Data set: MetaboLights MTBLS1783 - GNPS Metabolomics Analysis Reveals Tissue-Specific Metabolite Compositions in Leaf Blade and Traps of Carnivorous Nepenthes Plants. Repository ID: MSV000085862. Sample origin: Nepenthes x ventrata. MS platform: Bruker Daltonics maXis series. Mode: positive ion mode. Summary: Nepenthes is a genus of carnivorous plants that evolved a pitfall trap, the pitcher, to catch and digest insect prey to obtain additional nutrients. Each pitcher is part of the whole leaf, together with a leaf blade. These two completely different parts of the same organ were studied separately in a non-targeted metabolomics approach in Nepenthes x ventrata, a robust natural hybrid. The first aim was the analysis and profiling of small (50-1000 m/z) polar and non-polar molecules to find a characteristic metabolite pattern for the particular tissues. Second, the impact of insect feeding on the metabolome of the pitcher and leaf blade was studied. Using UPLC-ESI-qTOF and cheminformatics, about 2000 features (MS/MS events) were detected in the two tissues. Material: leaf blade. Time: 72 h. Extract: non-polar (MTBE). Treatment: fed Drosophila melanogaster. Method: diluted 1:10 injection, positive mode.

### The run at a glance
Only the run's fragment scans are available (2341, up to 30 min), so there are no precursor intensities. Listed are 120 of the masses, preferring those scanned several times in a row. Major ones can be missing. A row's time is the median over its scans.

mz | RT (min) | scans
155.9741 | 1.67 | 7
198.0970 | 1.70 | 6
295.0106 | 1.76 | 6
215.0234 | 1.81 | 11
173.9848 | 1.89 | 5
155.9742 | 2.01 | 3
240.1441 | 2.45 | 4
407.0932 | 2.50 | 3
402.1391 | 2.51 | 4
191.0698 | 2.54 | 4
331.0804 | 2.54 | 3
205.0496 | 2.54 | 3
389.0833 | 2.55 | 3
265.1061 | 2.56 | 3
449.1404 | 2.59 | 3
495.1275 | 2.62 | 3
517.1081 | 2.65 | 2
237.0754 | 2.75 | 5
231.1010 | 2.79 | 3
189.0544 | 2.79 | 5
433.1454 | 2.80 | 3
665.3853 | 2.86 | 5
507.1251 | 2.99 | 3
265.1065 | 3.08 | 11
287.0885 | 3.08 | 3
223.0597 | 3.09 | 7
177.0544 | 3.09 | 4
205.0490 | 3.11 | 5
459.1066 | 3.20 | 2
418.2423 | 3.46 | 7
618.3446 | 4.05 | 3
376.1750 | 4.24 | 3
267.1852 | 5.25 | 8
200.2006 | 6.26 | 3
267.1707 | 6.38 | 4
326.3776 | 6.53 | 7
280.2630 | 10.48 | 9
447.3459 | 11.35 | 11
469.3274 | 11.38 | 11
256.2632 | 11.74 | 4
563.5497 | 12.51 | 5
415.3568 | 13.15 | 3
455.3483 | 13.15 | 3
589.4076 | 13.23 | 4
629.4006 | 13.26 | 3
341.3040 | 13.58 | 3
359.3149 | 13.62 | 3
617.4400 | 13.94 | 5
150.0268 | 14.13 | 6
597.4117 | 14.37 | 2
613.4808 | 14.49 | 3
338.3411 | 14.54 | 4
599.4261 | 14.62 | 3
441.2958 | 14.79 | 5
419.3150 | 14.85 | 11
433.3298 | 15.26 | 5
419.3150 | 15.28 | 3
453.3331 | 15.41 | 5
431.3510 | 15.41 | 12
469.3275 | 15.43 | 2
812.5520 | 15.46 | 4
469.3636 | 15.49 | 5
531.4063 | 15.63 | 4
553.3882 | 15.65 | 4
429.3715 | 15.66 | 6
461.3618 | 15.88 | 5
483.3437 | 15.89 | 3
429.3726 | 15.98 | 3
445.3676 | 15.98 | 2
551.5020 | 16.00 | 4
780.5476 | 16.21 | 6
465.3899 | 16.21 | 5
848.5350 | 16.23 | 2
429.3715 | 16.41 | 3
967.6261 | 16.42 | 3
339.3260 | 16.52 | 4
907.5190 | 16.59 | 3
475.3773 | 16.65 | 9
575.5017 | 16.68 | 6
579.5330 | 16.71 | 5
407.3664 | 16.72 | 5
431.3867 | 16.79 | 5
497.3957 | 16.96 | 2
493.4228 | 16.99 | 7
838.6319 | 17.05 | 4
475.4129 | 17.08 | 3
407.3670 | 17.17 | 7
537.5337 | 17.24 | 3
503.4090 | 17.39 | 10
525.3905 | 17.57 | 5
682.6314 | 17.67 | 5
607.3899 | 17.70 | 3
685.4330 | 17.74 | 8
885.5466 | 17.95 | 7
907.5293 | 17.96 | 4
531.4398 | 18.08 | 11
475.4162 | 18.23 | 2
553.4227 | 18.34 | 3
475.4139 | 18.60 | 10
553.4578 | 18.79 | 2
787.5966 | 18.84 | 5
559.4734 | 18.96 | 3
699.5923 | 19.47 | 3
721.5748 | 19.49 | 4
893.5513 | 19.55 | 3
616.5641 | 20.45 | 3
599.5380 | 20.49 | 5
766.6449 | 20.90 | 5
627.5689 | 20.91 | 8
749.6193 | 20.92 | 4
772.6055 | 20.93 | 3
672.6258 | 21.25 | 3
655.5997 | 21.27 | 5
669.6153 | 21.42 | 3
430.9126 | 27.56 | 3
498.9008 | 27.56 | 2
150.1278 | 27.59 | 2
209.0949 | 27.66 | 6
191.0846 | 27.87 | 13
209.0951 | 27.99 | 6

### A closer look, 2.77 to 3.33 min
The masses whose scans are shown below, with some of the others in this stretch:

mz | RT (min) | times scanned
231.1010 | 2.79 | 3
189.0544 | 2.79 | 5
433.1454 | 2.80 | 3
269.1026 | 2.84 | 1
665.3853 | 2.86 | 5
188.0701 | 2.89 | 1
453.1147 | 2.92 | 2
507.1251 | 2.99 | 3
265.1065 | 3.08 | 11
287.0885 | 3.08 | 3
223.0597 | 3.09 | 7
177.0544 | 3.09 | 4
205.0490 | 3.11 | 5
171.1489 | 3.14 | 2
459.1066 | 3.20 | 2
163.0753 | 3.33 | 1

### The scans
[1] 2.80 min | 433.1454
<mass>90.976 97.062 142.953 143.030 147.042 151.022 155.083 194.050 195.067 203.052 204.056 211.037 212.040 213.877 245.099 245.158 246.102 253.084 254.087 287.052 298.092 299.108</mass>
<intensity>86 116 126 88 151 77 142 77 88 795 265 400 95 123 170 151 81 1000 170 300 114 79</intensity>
Ion C20H26NaO9+, likely [M+Na]+ of C20H26O9; structure open.
Peak assignments: 287.052 C13H12NaO6+ (loss of C7H14O3); 245.099 C9H18NaO6+ (loss of C11H8O3); 211.037 C11H8NaO3+; 203.052 C6H12NaO6+; 147.042 C7H8NaO2+; 97.062 C4H10NaO+

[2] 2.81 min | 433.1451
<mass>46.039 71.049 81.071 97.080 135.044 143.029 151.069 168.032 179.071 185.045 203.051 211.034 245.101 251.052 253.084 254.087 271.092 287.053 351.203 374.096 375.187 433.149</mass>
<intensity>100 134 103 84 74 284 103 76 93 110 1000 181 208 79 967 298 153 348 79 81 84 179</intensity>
Ion C20H26NaO9+, likely [M+Na]+ of C20H26O9; structure open.

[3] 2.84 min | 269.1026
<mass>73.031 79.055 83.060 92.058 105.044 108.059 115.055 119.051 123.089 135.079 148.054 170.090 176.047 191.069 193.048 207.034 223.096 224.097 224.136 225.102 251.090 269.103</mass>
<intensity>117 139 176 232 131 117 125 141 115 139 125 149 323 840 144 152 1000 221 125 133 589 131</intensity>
Small ions: 115.055 C9H7+, 105.044 C6H5N2+, 83.060 C4H7N2+.

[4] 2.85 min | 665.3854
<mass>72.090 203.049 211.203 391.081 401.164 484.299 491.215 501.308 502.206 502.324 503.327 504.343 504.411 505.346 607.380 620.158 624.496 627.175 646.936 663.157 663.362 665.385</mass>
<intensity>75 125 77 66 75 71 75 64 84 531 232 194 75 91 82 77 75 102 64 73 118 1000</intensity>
Ion formula probably C34H58NaO11+.

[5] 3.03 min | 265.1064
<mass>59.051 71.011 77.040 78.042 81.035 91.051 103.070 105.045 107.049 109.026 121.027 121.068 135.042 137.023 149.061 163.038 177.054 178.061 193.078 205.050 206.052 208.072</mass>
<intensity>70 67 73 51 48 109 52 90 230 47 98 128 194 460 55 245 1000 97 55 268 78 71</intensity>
Ion formula probably C14H17O5+. A better scan would help confirm this.
Peak assignments: 205.050 C11H9O4+ (loss of C3H8O); 177.054 C10H9O3+ (loss of C4H8O2); 163.038 C9H7O3+ (loss of C5H10O2); 137.023 C7H5O3+ (loss of C7H12O2); 107.049 C7H7O+ (loss of C7H10O4)

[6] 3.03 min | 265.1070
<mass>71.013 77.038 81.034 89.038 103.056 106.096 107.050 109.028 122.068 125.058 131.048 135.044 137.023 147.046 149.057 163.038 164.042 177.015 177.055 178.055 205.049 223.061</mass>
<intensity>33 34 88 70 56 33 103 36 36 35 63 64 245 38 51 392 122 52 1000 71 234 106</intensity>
Ion C14H17O5+, likely [M+H]+ of C14H16O5; structure open.
Peak assignments: 223.061 C11H11O5+ (loss of C3H6); 205.049 C11H9O4+ (loss of C3H8O); 177.055 C10H9O3+ (loss of C4H8O2); 163.038 C9H7O3+ (loss of C5H10O2); 137.023 C7H5O3+ (loss of C7H12O2); 135.044 C8H7O2+ (loss of C6H10O3); 131.048 C9H7O+ (loss of C5H10O4); 107.050 C7H7O+ (loss of C7H10O4); 89.038 C7H5+ (loss of C7H12O5); 81.034 C5H5O+ (loss of C9H12O4)

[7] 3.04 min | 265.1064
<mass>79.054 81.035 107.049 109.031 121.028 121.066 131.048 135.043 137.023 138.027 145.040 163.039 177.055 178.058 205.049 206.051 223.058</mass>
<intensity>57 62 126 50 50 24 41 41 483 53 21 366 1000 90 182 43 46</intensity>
Ion C14H17O5+, likely [M+H]+ of C14H16O5; structure open.
Peak assignments: 205.049 C11H9O4+ (loss of C3H8O); 177.055 C10H9O3+ (loss of C4H8O2); 163.039 C9H7O3+ (loss of C5H10O2); 137.023 C7H5O3+ (loss of C7H12O2); 131.048 C9H7O+ (loss of C5H10O4); 121.028 C7H5O2+ (loss of C7H12O3); 107.049 C7H7O+ (loss of C7H10O4); 79.054 C6H7+ (loss of C8H10O5)

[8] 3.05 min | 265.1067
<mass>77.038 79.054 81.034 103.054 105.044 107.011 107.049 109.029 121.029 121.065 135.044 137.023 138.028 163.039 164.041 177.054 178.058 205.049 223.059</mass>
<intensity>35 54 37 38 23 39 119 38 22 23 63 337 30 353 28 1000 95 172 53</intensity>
Ion C14H17O5+, likely [M+H]+ of C14H16O5; structure open.
Peak assignments: 223.059 C11H11O5+ (loss of C3H6); 205.049 C11H9O4+ (loss of C3H8O); 177.054 C10H9O3+ (loss of C4H8O2); 163.039 C9H7O3+ (loss of C5H10O2); 137.023 C7H5O3+ (loss of C7H12O2); 135.044 C8H7O2+ (loss of C6H10O3); 107.049 C7H7O+ (loss of C7H10O4); 79.054 C6H7+ (loss of C8H10O5)

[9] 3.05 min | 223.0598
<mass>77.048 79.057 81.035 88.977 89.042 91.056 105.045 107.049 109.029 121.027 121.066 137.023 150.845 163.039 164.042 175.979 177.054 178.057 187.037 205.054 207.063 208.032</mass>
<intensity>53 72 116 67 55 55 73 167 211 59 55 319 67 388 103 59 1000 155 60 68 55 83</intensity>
Ion formula C11H11O5+; adduct and structure open. A better scan would help confirm this.
Peak assignments: 177.054 C10H9O3+ (loss of CH2O2); 163.039 C9H7O3+ (loss of C2H4O2); 137.023 C7H5O3+ (loss of C4H6O2); 121.066 C8H9O+ (loss of C3H2O4); 109.029 C6H5O2+ (loss of C5H6O3); 107.049 C7H7O+ (loss of C4H4O4)

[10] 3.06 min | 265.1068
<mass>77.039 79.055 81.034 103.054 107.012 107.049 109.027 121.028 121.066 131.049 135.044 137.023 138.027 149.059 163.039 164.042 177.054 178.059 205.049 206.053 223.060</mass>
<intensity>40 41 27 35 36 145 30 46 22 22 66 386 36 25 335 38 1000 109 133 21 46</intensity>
Ion C14H17O5+, likely [M+H]+ of C14H16O5; structure open.
Peak assignments: 223.060 C11H11O5+ (loss of C3H6); 205.049 C11H9O4+ (loss of C3H8O); 177.054 C10H9O3+ (loss of C4H8O2); 163.039 C9H7O3+ (loss of C5H10O2); 137.023 C7H5O3+ (loss of C7H12O2); 135.044 C8H7O2+ (loss of C6H10O3); 121.028 C7H5O2+ (loss of C7H12O3); 107.049 C7H7O+ (loss of C7H10O4); 79.055 C6H7+ (loss of C8H10O5); 77.039 C6H5+ (loss of C8H12O5)

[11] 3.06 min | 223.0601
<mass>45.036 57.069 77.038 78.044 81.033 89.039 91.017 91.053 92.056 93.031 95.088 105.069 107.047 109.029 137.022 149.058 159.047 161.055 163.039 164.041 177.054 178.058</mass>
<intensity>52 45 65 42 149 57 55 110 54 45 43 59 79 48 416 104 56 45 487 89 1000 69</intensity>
Ion C11H11O5+, likely [M+H]+ of C11H10O5; structure open.
Peak assignments: 177.054 C10H9O3+ (loss of CH2O2); 163.039 C9H7O3+ (loss of C2H4O2); 109.029 C6H5O2+ (loss of C5H6O3); 105.069 C8H9+ (loss of C3H2O5); 91.053 C7H7+ (loss of C4H4O5); 89.039 C7H5+ (loss of C4H6O5); 81.033 C5H5O+ (loss of C6H6O4); 77.038 C6H5+ (loss of C5H6O5)

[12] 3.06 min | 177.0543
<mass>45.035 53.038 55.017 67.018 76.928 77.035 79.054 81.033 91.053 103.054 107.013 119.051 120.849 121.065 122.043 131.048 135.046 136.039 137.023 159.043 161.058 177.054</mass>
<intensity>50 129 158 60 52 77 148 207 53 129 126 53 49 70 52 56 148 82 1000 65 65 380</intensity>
Ion formula C10H9O3+; adduct and structure open.
Peak assignments: 177.054 precursor; 159.043 C10H7O2+ (loss of H2O); 137.023 C7H5O3+ (loss of C3H4); 131.048 C9H7O+ (loss of CH2O2); 121.065 C8H9O+ (loss of C2O2); 103.054 C8H7+ (loss of C2H2O3); 91.053 C7H7+ (loss of C3H2O3); 81.033 C5H5O+ (loss of C5H4O2); 79.054 C6H7+ (loss of C4H2O3); 67.018 C4H3O+ (loss of C6H6O2); 55.017 C3H3O+ (loss of C7H6O2); 53.038 C4H5+ (loss of C6H4O3)

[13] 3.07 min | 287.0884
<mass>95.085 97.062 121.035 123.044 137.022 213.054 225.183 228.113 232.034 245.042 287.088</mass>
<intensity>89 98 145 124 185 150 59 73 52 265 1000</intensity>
Elutes with scan 6, and together they fit one molecule, C14H16O5, as [M+H]+ there and [M+Na]+ here. So this ion is probably C14H16NaO5+.
Ranked candidates for C14H16O5 [M+Na]+: diethyl 2-benzoylpropanedioate, CCOC(=O)C(C(=O)OCC)C(=O)c1ccccc1, p=0.27; other, p=0.73
Peak assignments: 287.088 precursor; 245.042 C11H10NaO5+ (loss of C3H6); 232.034 C10H9NaO5+•; 213.054 C13H9O3+; 137.022 C7H5O3+ (loss of C7H11NaO2); 123.044 C7H7O2+ (loss of C7H9NaO3); 97.062 C4H10NaO+ (loss of C10H6O4); 95.085 C7H11+ (loss of C7H5NaO5)

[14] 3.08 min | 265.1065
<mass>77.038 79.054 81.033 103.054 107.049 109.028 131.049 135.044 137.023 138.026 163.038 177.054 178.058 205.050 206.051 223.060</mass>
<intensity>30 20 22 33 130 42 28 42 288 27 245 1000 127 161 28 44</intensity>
Ion C14H17O5+, likely [M+H]+ of C14H16O5; structure open.
Peak assignments: 223.060 C11H11O5+ (loss of C3H6); 205.050 C11H9O4+ (loss of C3H8O); 177.054 C10H9O3+ (loss of C4H8O2); 163.038 C9H7O3+ (loss of C5H10O2); 137.023 C7H5O3+ (loss of C7H12O2); 135.044 C8H7O2+ (loss of C6H10O3); 109.028 C6H5O2+ (loss of C8H12O3); 107.049 C7H7O+ (loss of C7H10O4)

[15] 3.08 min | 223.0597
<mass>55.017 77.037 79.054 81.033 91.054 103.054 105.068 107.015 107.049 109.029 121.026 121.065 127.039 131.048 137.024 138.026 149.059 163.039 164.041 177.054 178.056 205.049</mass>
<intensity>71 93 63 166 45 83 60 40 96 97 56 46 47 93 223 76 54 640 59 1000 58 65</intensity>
Ion C11H11O5+, likely [M+H]+ of C11H10O5; structure open.
Peak assignments: 205.049 C11H9O4+ (loss of H2O); 177.054 C10H9O3+ (loss of CH2O2); 163.039 C9H7O3+ (loss of C2H4O2); 149.059 C9H9O2+ (loss of C2H2O3); 137.024 C7H5O3+ (loss of C4H6O2); 127.039 C6H7O3+ (loss of C5H4O2); 121.065 C8H9O+ (loss of C3H2O4); 109.029 C6H5O2+ (loss of C5H6O3); 107.049 C7H7O+ (loss of C4H4O4); 103.054 C8H7+ (loss of C3H4O5); 91.054 C7H7+ (loss of C4H4O5); 81.033 C5H5O+ (loss of C6H6O4); 79.054 C6H7+ (loss of C5H4O5); 55.017 C3H3O+ (loss of C8H8O4)

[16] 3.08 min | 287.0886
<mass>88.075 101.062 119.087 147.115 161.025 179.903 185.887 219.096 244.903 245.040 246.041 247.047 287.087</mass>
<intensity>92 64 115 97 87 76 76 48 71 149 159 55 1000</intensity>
Appears at about the same time as scan 6, and the two masses fit one molecule, C14H16O5, as [M+H]+ there and [M+Na]+ here. So this ion is probably C14H16NaO5+.

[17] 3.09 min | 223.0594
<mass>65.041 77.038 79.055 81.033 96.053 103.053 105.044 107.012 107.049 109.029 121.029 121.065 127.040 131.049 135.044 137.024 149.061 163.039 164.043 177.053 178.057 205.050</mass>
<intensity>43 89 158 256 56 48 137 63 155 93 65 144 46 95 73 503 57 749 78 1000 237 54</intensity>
Ion C11H11O5+, likely [M+H]+ of C11H10O5; structure open.
Peak assignments: 205.050 C11H9O4+ (loss of H2O); 177.053 C10H9O3+ (loss of CH2O2); 163.039 C9H7O3+ (loss of C2H4O2); 137.024 C7H5O3+ (loss of C4H6O2); 135.044 C8H7O2+ (loss of C3H4O3); 131.049 C9H7O+ (loss of C2H4O4); 121.065 C8H9O+ (loss of C3H2O4); 109.029 C6H5O2+ (loss of C5H6O3); 107.049 C7H7O+ (loss of C4H4O4); 103.053 C8H7+ (loss of C3H4O5); 81.033 C5H5O+ (loss of C6H6O4); 77.038 C6H5+ (loss of C5H6O5)

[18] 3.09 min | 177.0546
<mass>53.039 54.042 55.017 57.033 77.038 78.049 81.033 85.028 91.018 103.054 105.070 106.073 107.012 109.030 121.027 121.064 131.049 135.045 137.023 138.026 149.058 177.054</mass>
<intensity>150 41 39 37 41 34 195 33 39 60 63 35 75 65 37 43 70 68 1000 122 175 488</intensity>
Ion formula C10H9O3+; adduct and structure open.
Peak assignments: 177.054 precursor; 137.023 C7H5O3+ (loss of C3H4); 131.049 C9H7O+ (loss of CH2O2); 121.064 C8H9O+ (loss of C2O2); 105.070 C8H9+ (loss of C2O3); 103.054 C8H7+ (loss of C2H2O3); 81.033 C5H5O+ (loss of C5H4O2); 77.038 C6H5+ (loss of C4H4O3); 53.039 C4H5+ (loss of C6H4O3)

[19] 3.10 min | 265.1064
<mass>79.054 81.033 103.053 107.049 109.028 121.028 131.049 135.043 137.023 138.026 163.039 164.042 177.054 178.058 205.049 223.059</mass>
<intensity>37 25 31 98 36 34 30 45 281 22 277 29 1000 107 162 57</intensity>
Ion C14H17O5+, likely [M+H]+ of C14H16O5; structure open.
Peak assignments: 223.059 C11H11O5+ (loss of C3H6); 205.049 C11H9O4+ (loss of C3H8O); 177.054 C10H9O3+ (loss of C4H8O2); 163.039 C9H7O3+ (loss of C5H10O2); 137.023 C7H5O3+ (loss of C7H12O2); 135.043 C8H7O2+ (loss of C6H10O3); 107.049 C7H7O+ (loss of C7H10O4)

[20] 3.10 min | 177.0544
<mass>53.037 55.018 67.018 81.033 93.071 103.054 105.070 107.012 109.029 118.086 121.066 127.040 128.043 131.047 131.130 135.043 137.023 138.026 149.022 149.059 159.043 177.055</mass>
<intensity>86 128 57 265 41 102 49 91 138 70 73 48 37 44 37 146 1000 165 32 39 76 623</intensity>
Ion formula C10H9O3+; adduct and structure open.
Peak assignments: 177.055 precursor; 159.043 C10H7O2+ (loss of H2O); 137.023 C7H5O3+ (loss of C3H4); 135.043 C8H7O2+ (loss of C2H2O); 127.040 C6H7O3+ (loss of C4H2); 109.029 C6H5O2+ (loss of C4H4O); 105.070 C8H9+ (loss of C2O3); 103.054 C8H7+ (loss of C2H2O3); 81.033 C5H5O+ (loss of C5H4O2); 67.018 C4H3O+ (loss of C6H6O2); 55.018 C3H3O+ (loss of C7H6O2)

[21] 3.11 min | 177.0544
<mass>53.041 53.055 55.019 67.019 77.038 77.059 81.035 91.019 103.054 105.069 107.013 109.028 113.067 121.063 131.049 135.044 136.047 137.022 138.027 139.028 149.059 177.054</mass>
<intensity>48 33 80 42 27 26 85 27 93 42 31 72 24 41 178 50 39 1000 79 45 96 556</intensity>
Ion formula C10H9O3+; adduct and structure open.
Peak assignments: 177.054 precursor; 149.059 C9H9O2+ (loss of CO); 137.022 C7H5O3+ (loss of C3H4); 135.044 C8H7O2+ (loss of C2H2O); 131.049 C9H7O+ (loss of CH2O2); 109.028 C6H5O2+ (loss of C4H4O); 105.069 C8H9+ (loss of C2O3); 103.054 C8H7+ (loss of C2H2O3); 67.019 C4H3O+ (loss of C6H6O2)

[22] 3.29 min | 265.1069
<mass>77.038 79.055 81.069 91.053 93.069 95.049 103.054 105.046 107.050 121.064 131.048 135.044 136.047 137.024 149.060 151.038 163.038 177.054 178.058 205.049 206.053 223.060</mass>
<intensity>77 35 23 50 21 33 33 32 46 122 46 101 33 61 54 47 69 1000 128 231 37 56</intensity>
Ion C14H17O5+, likely [M+H]+ of C14H16O5; structure open.
Peak assignments: 223.060 C11H11O5+ (loss of C3H6); 205.049 C11H9O4+ (loss of C3H8O); 177.054 C10H9O3+ (loss of C4H8O2); 163.038 C9H7O3+ (loss of C5H10O2); 151.038 C8H7O3+ (loss of C6H10O2); 149.060 C9H9O2+ (loss of C5H8O3); 135.044 C8H7O2+ (loss of C6H10O3); 131.048 C9H7O+ (loss of C5H10O4); 121.064 C8H9O+ (loss of C6H8O4); 107.050 C7H7O+ (loss of C7H10O4); 91.053 C7H7+ (loss of C7H10O5); 77.038 C6H5+ (loss of C8H12O5)

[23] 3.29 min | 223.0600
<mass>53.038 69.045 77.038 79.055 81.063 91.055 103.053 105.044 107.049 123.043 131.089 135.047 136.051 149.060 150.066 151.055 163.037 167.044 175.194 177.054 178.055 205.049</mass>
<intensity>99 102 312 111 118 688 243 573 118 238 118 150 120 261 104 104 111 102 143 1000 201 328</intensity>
Ion formula C11H11O5+; adduct and structure open.
Peak assignments: 205.049 C11H9O4+ (loss of H2O); 177.054 C10H9O3+ (loss of CH2O2); 149.060 C9H9O2+ (loss of C2H2O3); 136.051 C8H8O2+•; 91.055 C7H7+ (loss of C4H4O5); 79.055 C6H7+ (loss of C5H4O5); 77.038 C6H5+ (loss of C5H6O5); 53.038 C4H5+ (loss of C7H6O5)

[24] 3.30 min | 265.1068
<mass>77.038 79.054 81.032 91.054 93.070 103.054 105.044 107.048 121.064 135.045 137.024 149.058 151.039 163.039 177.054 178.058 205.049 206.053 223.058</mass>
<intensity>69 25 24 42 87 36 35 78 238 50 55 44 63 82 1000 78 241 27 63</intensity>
Ion C14H17O5+, likely [M+H]+ of C14H16O5; structure open.
Peak assignments: 205.049 C11H9O4+ (loss of C3H8O); 177.054 C10H9O3+ (loss of C4H8O2); 163.039 C9H7O3+ (loss of C5H10O2); 151.039 C8H7O3+ (loss of C6H10O2); 137.024 C7H5O3+ (loss of C7H12O2); 121.064 C8H9O+ (loss of C6H8O4); 107.048 C7H7O+ (loss of C7H10O4); 93.070 C7H9+ (loss of C7H8O5); 91.054 C7H7+ (loss of C7H10O5); 77.038 C6H5+ (loss of C8H12O5)

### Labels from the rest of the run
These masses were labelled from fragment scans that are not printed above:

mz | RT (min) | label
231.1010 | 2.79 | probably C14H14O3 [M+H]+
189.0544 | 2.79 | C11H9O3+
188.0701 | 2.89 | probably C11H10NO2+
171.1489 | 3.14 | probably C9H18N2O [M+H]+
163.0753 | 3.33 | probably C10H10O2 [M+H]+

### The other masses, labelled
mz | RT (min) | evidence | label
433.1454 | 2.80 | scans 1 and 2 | probably C20H26O9 [M+Na]+
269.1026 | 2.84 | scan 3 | unknown
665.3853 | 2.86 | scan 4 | tentatively C34H58NaO11+
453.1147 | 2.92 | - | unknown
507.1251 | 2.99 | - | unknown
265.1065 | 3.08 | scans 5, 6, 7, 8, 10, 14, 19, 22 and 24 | probably C14H16O5 [M+H]+
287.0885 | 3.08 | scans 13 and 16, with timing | probably [M+Na]+ of the molecule that gives 265.1065 (C14H16O5)
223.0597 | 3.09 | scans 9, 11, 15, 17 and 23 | probably C11H10O5 [M+H]+
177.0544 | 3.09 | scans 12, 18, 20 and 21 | C10H9O3+
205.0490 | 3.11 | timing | probably [M+H-H2O]+ of the molecule that gives 223.0597 (C11H10O5)
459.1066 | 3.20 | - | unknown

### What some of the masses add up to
- At 3.08 min, 2 masses probably come from one molecule, C14H16O5: 265.1065 [M+H]+ and 287.0885 [M+Na]+.
- At 3.09 min, 2 masses probably come from one molecule, C11H10O5: 223.0597 [M+H]+ and 205.0490 [M+H-H2O]+.